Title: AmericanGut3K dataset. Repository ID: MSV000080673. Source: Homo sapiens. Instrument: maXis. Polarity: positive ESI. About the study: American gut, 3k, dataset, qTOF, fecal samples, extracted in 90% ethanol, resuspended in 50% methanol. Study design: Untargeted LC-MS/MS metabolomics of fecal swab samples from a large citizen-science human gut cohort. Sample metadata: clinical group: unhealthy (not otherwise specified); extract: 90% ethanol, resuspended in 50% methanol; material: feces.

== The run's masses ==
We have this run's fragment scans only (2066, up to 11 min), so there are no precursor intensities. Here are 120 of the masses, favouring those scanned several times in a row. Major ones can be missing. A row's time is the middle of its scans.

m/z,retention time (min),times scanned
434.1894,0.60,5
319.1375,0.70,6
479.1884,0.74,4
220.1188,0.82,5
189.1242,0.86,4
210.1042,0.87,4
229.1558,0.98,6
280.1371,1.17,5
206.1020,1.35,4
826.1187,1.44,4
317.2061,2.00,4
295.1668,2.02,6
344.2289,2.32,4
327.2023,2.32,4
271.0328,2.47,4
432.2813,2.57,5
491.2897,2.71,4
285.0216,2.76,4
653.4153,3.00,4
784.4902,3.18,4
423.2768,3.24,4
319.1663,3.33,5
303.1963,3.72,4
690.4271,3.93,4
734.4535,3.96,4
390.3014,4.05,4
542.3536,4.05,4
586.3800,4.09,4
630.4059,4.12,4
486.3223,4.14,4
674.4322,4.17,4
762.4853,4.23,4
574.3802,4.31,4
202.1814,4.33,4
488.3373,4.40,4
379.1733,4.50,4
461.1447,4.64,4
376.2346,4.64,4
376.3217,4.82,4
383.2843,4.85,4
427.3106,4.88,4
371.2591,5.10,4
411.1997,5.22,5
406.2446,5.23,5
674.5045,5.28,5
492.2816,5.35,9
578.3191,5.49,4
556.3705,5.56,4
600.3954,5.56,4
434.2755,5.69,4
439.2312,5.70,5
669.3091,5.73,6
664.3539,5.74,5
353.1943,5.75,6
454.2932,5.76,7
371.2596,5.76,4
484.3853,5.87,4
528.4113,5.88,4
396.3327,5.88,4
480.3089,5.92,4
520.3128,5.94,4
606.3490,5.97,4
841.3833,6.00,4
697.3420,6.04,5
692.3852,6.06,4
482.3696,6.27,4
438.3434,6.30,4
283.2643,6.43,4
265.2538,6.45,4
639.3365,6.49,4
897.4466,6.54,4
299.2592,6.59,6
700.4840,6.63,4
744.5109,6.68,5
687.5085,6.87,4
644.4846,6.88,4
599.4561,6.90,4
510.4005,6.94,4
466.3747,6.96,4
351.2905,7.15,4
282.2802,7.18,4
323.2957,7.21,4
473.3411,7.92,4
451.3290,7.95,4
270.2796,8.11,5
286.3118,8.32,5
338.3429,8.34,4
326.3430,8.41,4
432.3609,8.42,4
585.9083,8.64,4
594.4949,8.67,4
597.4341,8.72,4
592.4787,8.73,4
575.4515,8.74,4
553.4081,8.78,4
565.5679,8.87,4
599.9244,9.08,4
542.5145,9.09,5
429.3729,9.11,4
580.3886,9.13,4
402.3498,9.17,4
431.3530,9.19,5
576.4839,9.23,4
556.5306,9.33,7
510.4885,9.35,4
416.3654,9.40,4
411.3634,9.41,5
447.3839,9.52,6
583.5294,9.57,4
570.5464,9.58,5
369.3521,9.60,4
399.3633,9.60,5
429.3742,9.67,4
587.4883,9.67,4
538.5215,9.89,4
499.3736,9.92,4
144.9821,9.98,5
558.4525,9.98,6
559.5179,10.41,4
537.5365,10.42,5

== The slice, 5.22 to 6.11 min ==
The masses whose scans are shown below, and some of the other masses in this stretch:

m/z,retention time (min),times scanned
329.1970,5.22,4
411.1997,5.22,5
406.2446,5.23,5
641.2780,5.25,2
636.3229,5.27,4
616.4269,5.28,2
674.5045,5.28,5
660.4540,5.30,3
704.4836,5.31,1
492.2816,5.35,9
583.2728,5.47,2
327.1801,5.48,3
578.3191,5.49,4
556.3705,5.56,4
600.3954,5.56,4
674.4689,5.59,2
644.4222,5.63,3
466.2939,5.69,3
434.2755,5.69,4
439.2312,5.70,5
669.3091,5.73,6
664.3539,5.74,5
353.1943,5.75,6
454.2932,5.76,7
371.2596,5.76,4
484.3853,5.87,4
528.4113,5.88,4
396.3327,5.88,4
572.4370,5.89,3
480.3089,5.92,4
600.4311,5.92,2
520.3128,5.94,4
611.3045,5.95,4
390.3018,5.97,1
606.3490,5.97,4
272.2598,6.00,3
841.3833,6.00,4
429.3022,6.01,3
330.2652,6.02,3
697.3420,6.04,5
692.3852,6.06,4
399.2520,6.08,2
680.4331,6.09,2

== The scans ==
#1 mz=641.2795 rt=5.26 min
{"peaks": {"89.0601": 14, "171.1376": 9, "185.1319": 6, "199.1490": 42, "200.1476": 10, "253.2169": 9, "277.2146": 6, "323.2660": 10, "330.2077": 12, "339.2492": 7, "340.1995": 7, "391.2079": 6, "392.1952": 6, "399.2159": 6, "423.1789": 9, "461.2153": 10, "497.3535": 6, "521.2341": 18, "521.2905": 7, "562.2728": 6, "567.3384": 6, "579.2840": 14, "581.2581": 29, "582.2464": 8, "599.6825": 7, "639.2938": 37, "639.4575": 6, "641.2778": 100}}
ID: Precursor loses C2H4O2 to 581.2581, C6H12O6 to 461.2153. By mass alone: 89.0601 C4H9O2+. Formula: undetermined. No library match.

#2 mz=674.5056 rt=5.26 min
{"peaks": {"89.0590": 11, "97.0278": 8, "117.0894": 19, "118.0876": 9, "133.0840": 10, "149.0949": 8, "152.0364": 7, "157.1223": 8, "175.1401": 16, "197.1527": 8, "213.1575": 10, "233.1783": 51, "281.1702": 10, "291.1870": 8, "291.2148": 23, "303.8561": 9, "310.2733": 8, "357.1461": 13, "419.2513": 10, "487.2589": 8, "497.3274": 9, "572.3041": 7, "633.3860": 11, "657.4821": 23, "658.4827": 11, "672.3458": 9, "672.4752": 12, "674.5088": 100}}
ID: By mass alone: 157.1223 C9H17O2+, 89.0590 C4H9O2+. Formula: undetermined. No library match.

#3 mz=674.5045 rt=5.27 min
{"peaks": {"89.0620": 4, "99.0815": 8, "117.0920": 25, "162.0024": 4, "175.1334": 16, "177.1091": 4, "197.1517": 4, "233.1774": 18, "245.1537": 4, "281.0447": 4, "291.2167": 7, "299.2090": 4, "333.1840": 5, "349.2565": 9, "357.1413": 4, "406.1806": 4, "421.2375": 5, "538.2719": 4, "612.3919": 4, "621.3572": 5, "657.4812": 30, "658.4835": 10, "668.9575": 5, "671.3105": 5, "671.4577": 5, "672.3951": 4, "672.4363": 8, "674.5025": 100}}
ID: The ion is C33H72NO12+. This scan alone may not settle the call.

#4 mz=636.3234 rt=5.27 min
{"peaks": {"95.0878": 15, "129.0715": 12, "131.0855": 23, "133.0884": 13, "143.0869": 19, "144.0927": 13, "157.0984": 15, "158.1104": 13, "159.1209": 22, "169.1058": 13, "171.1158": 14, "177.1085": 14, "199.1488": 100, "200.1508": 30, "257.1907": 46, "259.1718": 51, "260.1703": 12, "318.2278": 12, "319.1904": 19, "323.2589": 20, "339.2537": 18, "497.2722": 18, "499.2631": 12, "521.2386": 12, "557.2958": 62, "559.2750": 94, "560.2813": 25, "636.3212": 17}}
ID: By mass alone: 171.1158 C13H15+, 131.0855 C10H11+. Formula: undetermined. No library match.

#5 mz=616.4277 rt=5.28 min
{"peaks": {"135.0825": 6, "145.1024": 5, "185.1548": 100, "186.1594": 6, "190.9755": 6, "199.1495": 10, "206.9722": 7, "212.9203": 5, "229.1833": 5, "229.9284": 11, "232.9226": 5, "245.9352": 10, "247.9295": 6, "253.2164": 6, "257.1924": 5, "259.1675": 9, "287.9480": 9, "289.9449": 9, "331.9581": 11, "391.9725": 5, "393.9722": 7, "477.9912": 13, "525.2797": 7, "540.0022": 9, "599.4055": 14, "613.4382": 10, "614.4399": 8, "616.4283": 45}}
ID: Best ion formula, uncertain: C29H62NO12+. This scan alone may not settle the call.

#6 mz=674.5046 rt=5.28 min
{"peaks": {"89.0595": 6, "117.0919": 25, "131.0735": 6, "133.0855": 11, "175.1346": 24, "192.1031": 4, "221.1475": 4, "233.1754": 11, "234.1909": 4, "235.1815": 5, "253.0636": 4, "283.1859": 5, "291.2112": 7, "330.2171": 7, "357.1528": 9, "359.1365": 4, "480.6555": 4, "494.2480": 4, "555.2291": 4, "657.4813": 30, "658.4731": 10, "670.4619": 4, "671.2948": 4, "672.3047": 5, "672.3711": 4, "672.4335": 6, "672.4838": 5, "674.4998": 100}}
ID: The ion is C33H72NO12+. This scan alone may not settle the call.

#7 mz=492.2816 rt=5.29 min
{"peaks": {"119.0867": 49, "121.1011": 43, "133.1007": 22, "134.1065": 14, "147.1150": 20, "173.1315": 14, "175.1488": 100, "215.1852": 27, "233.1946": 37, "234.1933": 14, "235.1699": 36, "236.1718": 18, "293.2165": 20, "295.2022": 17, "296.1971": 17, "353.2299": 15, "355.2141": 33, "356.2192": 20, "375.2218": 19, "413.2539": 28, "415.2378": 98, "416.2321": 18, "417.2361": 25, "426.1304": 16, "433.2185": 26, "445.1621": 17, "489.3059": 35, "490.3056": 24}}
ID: The ion is C23H42NO10+. This scan alone may not settle the call. Confidence 0.92.
Fragment ions:
- 417.2361 C20H35NO8+•
- 413.2539 C22H37O7+ (loss of CH5NO3)
- 355.2141 C22H29NO3+•
- 353.2299 C20H33O5+
- 296.1971 C17H28O4+•
- 235.1699 C15H23O2+
- 175.1488 C13H19+
- 173.1315 C13H17+
- 121.1011 C9H13+

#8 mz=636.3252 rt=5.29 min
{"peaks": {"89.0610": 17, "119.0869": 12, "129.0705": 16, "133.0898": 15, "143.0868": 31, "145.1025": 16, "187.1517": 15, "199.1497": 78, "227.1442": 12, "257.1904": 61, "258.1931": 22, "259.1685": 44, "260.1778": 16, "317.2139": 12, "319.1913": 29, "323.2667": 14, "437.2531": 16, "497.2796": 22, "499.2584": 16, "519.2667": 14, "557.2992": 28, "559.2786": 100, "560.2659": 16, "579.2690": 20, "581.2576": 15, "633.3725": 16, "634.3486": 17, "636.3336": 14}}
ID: By mass alone: 129.0705 C10H9+. Formula: undetermined. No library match.

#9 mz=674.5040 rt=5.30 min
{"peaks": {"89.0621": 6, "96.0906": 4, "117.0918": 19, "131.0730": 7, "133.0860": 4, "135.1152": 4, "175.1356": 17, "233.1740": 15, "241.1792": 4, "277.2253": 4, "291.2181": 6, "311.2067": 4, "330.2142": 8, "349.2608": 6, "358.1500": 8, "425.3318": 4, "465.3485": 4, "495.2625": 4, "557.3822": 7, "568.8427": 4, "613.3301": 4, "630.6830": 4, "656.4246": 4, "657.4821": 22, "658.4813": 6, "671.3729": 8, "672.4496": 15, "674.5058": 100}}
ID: The ion is C33H72NO12+. This scan alone may not settle the call.

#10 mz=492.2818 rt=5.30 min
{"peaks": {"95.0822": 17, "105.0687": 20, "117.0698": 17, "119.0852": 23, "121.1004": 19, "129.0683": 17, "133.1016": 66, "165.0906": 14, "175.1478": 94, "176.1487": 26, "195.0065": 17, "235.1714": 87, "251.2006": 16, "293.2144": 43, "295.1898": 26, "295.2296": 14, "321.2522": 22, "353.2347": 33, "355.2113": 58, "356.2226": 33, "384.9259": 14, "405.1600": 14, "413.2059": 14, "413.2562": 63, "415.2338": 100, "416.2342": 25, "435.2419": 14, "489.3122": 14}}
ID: Best ion formula, uncertain: C23H42NO10+. This scan alone may not settle the call. Confidence 0.78.
Fragment ions:
- 415.2338 C21H35O8+ (loss of C2H7NO2)
- 413.2059 C20H31NO8+•
- 356.2226 C22H30NO3+
- 355.2113 C19H31O6+
- 295.2296 C21H29N+•
- 295.1898 C17H27O4+
- 293.2144 C21H27N+•
- 251.2006 C16H27O2+
- 175.1478 C13H19+
- 165.0906 C10H13O2+
- 121.1004 C9H13+
- 119.0852 C9H11+
- 117.0698 C9H9+
- 105.0687 C8H9+

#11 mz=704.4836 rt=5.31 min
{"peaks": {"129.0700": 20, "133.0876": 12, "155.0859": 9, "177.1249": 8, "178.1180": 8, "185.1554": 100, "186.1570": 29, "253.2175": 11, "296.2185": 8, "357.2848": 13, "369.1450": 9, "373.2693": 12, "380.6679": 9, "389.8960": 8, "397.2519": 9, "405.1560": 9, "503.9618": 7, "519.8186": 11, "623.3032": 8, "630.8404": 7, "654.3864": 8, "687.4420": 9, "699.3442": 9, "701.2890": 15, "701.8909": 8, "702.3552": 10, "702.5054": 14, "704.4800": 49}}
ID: By mass alone: 155.0859 C12H11+, 129.0700 C10H9+. Formula: undetermined. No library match.

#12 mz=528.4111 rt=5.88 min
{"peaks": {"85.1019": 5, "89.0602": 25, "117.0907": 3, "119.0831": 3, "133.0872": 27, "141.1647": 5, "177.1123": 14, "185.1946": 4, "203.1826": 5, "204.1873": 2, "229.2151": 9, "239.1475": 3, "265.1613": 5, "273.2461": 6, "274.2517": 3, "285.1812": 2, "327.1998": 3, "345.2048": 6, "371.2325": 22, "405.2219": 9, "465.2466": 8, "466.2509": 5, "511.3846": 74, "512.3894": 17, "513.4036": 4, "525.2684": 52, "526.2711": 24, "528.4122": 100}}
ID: C26H58NO9+; most likely C26H54O9 as [M+NH4]+. No structure assigned.

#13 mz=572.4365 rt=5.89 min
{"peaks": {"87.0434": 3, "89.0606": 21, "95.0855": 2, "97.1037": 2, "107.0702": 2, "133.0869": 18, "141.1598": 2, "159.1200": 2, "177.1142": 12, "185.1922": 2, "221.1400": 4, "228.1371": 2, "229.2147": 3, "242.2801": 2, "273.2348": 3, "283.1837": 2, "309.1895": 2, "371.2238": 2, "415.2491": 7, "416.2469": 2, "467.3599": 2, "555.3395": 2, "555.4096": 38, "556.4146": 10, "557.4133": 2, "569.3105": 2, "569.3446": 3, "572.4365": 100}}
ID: Best ion formula, uncertain: C28H62NO10+. Confidence 0.82.
Fragment ions:
- 572.4365 precursor
- 555.4096 C28H59O10+ (loss of NH3)
- 416.2469 C17H38NO10+
- 309.1895 C14H29O7+
- 229.2147 C14H29O2+
- 228.1371 C15H18NO+
- 221.1400 C13H19NO2+•
- 177.1142 C11H15NO+•
- 107.0702 C4H11O3+
- 95.0855 C7H11+
- 89.0606 C4H9O2+
- 87.0434 C4H7O2+

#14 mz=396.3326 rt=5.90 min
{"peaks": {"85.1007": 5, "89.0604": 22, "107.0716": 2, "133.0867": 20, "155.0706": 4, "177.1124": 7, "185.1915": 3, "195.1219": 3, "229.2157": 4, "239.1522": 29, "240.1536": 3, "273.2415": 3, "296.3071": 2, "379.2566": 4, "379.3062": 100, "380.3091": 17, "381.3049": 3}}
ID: C20H46NO6+; most likely C20H42O6 as [M+NH4]+. No structure assigned. Confidence 0.90. Class: Organooxygen compounds. This scan alone may not settle the call.
Ranked candidates for C20H42O6 [M+NH4]+:
- 2-[2-[2-[2-(2-decoxyethoxy)ethoxy]ethoxy]ethoxy]ethanol, CCCCCCCCCCOCCOCCOCCOCCOCCO 40%
- CCCCCCC(C)CCOCCOCCOCCOCCOCCO 7%
- CCC(C)CCCCCCOCCOCCOCCOCCOCCO 6%
- CC(C)CCCC(C)CCOCCOCCOCCOCCOCCO 4%
- CC(C)CCCCCCCOCCOCCOCCOCCOCCO 3%
- something else 40%
Fragment ions:
- 379.3062 C20H43O6+ (loss of NH3)
- 177.1124 C8H17O4+
- 155.0706 C8H11O3+
- 89.0604 C4H9O2+
- 85.1007 C6H13+

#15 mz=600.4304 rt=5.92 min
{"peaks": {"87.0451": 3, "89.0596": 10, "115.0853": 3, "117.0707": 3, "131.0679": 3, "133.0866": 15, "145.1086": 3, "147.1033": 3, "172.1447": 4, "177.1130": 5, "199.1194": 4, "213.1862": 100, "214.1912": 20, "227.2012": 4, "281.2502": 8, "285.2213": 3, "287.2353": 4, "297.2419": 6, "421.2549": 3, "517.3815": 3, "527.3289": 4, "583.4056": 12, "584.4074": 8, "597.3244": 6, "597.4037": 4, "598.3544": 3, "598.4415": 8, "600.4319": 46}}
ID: C29H62NO11+; most likely C29H58O11 as [M+NH4]+. No structure assigned.

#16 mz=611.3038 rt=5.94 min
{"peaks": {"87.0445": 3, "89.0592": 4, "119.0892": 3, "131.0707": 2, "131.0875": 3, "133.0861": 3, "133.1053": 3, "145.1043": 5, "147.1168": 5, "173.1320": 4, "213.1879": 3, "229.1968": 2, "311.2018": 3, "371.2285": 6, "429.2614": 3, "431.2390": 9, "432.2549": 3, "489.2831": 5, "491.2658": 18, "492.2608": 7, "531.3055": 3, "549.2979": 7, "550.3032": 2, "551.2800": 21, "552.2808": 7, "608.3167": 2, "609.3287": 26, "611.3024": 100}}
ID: Best ion formula, uncertain: C29H48NaO12+. This scan alone may not settle the call. Confidence 0.81.
Fragment ions:
- 611.3024 precursor
- 551.2800 C27H44NaO10+ (loss of C2H4O2)
- 491.2658 C27H39O8+
- 431.2390 C23H36NaO6+
- 371.2285 C16H35O9+
- 311.2018 C21H27O2+
- 173.1320 C13H17+
- 147.1168 C11H15+
- 131.0707 C6H11O3+
- 89.0592 C4H9O2+
- 87.0445 C4H7O2+

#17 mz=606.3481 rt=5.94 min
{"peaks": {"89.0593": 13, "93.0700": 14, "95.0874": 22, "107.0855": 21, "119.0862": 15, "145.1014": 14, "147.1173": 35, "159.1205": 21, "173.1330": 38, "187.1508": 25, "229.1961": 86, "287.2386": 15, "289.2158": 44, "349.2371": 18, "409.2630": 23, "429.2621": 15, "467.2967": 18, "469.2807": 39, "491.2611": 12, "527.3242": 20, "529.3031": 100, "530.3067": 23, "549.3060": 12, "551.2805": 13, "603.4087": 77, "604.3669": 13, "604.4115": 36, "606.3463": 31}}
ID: Best ion formula, uncertain: C29H52NO12+. This scan alone may not settle the call. Confidence 0.81.
Fragment ions:
- 606.3463 precursor
- 491.2611 C27H39O8+
- 469.2807 C25H41O8+
- 467.2967 C26H43O7+
- 429.2621 C26H37O5+
- 349.2371 C21H33O4+
- 289.2158 C19H29O2+
- 229.1961 C17H25+
- 173.1330 C13H17+
- 147.1173 C11H15+
- 145.1014 C11H13+
- 119.0862 C9H11+
- 107.0855 C8H11+
- 93.0700 C7H9+
- 89.0593 C4H9O2+

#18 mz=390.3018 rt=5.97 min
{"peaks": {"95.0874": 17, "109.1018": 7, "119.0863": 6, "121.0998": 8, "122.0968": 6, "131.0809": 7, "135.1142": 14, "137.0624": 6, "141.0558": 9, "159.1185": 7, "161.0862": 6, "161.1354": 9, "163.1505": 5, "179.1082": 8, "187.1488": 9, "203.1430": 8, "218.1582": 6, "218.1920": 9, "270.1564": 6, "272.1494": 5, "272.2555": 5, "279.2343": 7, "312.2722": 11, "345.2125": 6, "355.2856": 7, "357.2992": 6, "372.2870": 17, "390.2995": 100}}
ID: The ion is C24H40NO3+. This scan alone may not settle the call.

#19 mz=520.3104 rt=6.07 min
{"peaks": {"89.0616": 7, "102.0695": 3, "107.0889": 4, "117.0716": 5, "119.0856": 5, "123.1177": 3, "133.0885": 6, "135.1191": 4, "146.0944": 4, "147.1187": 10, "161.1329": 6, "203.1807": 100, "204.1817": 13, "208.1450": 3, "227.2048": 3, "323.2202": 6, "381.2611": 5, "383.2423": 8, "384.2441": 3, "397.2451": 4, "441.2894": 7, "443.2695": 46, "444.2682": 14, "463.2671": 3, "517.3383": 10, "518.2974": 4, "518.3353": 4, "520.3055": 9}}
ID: Best ion formula, uncertain: C25H46NO10+.

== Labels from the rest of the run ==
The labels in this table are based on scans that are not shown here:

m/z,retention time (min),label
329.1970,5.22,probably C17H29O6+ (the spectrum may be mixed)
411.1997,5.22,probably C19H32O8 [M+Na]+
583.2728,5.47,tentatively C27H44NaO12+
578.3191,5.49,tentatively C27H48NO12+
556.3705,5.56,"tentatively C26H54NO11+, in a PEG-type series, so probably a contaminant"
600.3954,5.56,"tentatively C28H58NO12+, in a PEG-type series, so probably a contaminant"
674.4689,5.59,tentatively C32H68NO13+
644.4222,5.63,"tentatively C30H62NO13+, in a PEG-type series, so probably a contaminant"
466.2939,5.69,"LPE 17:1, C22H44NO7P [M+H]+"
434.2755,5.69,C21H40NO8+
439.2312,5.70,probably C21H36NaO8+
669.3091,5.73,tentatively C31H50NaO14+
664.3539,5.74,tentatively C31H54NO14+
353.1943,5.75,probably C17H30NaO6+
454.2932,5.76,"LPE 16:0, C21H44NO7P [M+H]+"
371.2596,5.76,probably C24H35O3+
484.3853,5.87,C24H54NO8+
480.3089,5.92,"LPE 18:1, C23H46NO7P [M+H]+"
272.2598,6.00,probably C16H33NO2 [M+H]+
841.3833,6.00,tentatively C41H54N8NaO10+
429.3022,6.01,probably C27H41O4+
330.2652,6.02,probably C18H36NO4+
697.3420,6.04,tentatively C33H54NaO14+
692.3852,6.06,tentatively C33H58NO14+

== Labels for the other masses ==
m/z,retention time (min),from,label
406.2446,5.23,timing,probably [M+NH4]+ of the molecule that gives 411.1997 (C19H32O8)
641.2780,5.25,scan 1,not assigned
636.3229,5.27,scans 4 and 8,not assigned
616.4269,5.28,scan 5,"tentatively C29H62NO12+, in a PEG-type series, so probably a contaminant"
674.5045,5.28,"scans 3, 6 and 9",probably C33H72NO12+
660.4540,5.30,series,"probably a PEG-type polymer or detergent, in a series 44.026 Da apart in neutral mass"
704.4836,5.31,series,"probably a PEG-type polymer or detergent, in a series 44.026 Da apart in neutral mass"
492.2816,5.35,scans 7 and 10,probably C23H42NO10+
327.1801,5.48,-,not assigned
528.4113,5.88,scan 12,probably C26H54O9 [M+NH4]+
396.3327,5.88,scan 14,probably C20H42O6 [M+NH4]+
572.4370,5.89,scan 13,tentatively C28H62NO10+
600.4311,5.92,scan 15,probably C29H58O11 [M+NH4]+
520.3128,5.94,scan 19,tentatively C25H46NO10+
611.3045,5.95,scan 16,tentatively C29H48NaO12+
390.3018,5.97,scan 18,probably C24H40NO3+
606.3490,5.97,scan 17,tentatively C29H52NO12+
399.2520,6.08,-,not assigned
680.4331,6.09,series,"probably a PEG-type polymer or detergent, in a series 44.026 Da apart in neutral mass"

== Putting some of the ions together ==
- At 5.22 min, 2 masses probably come from one molecule, C19H32O8: 411.1997 [M+Na]+ and 406.2446 [M+NH4]+.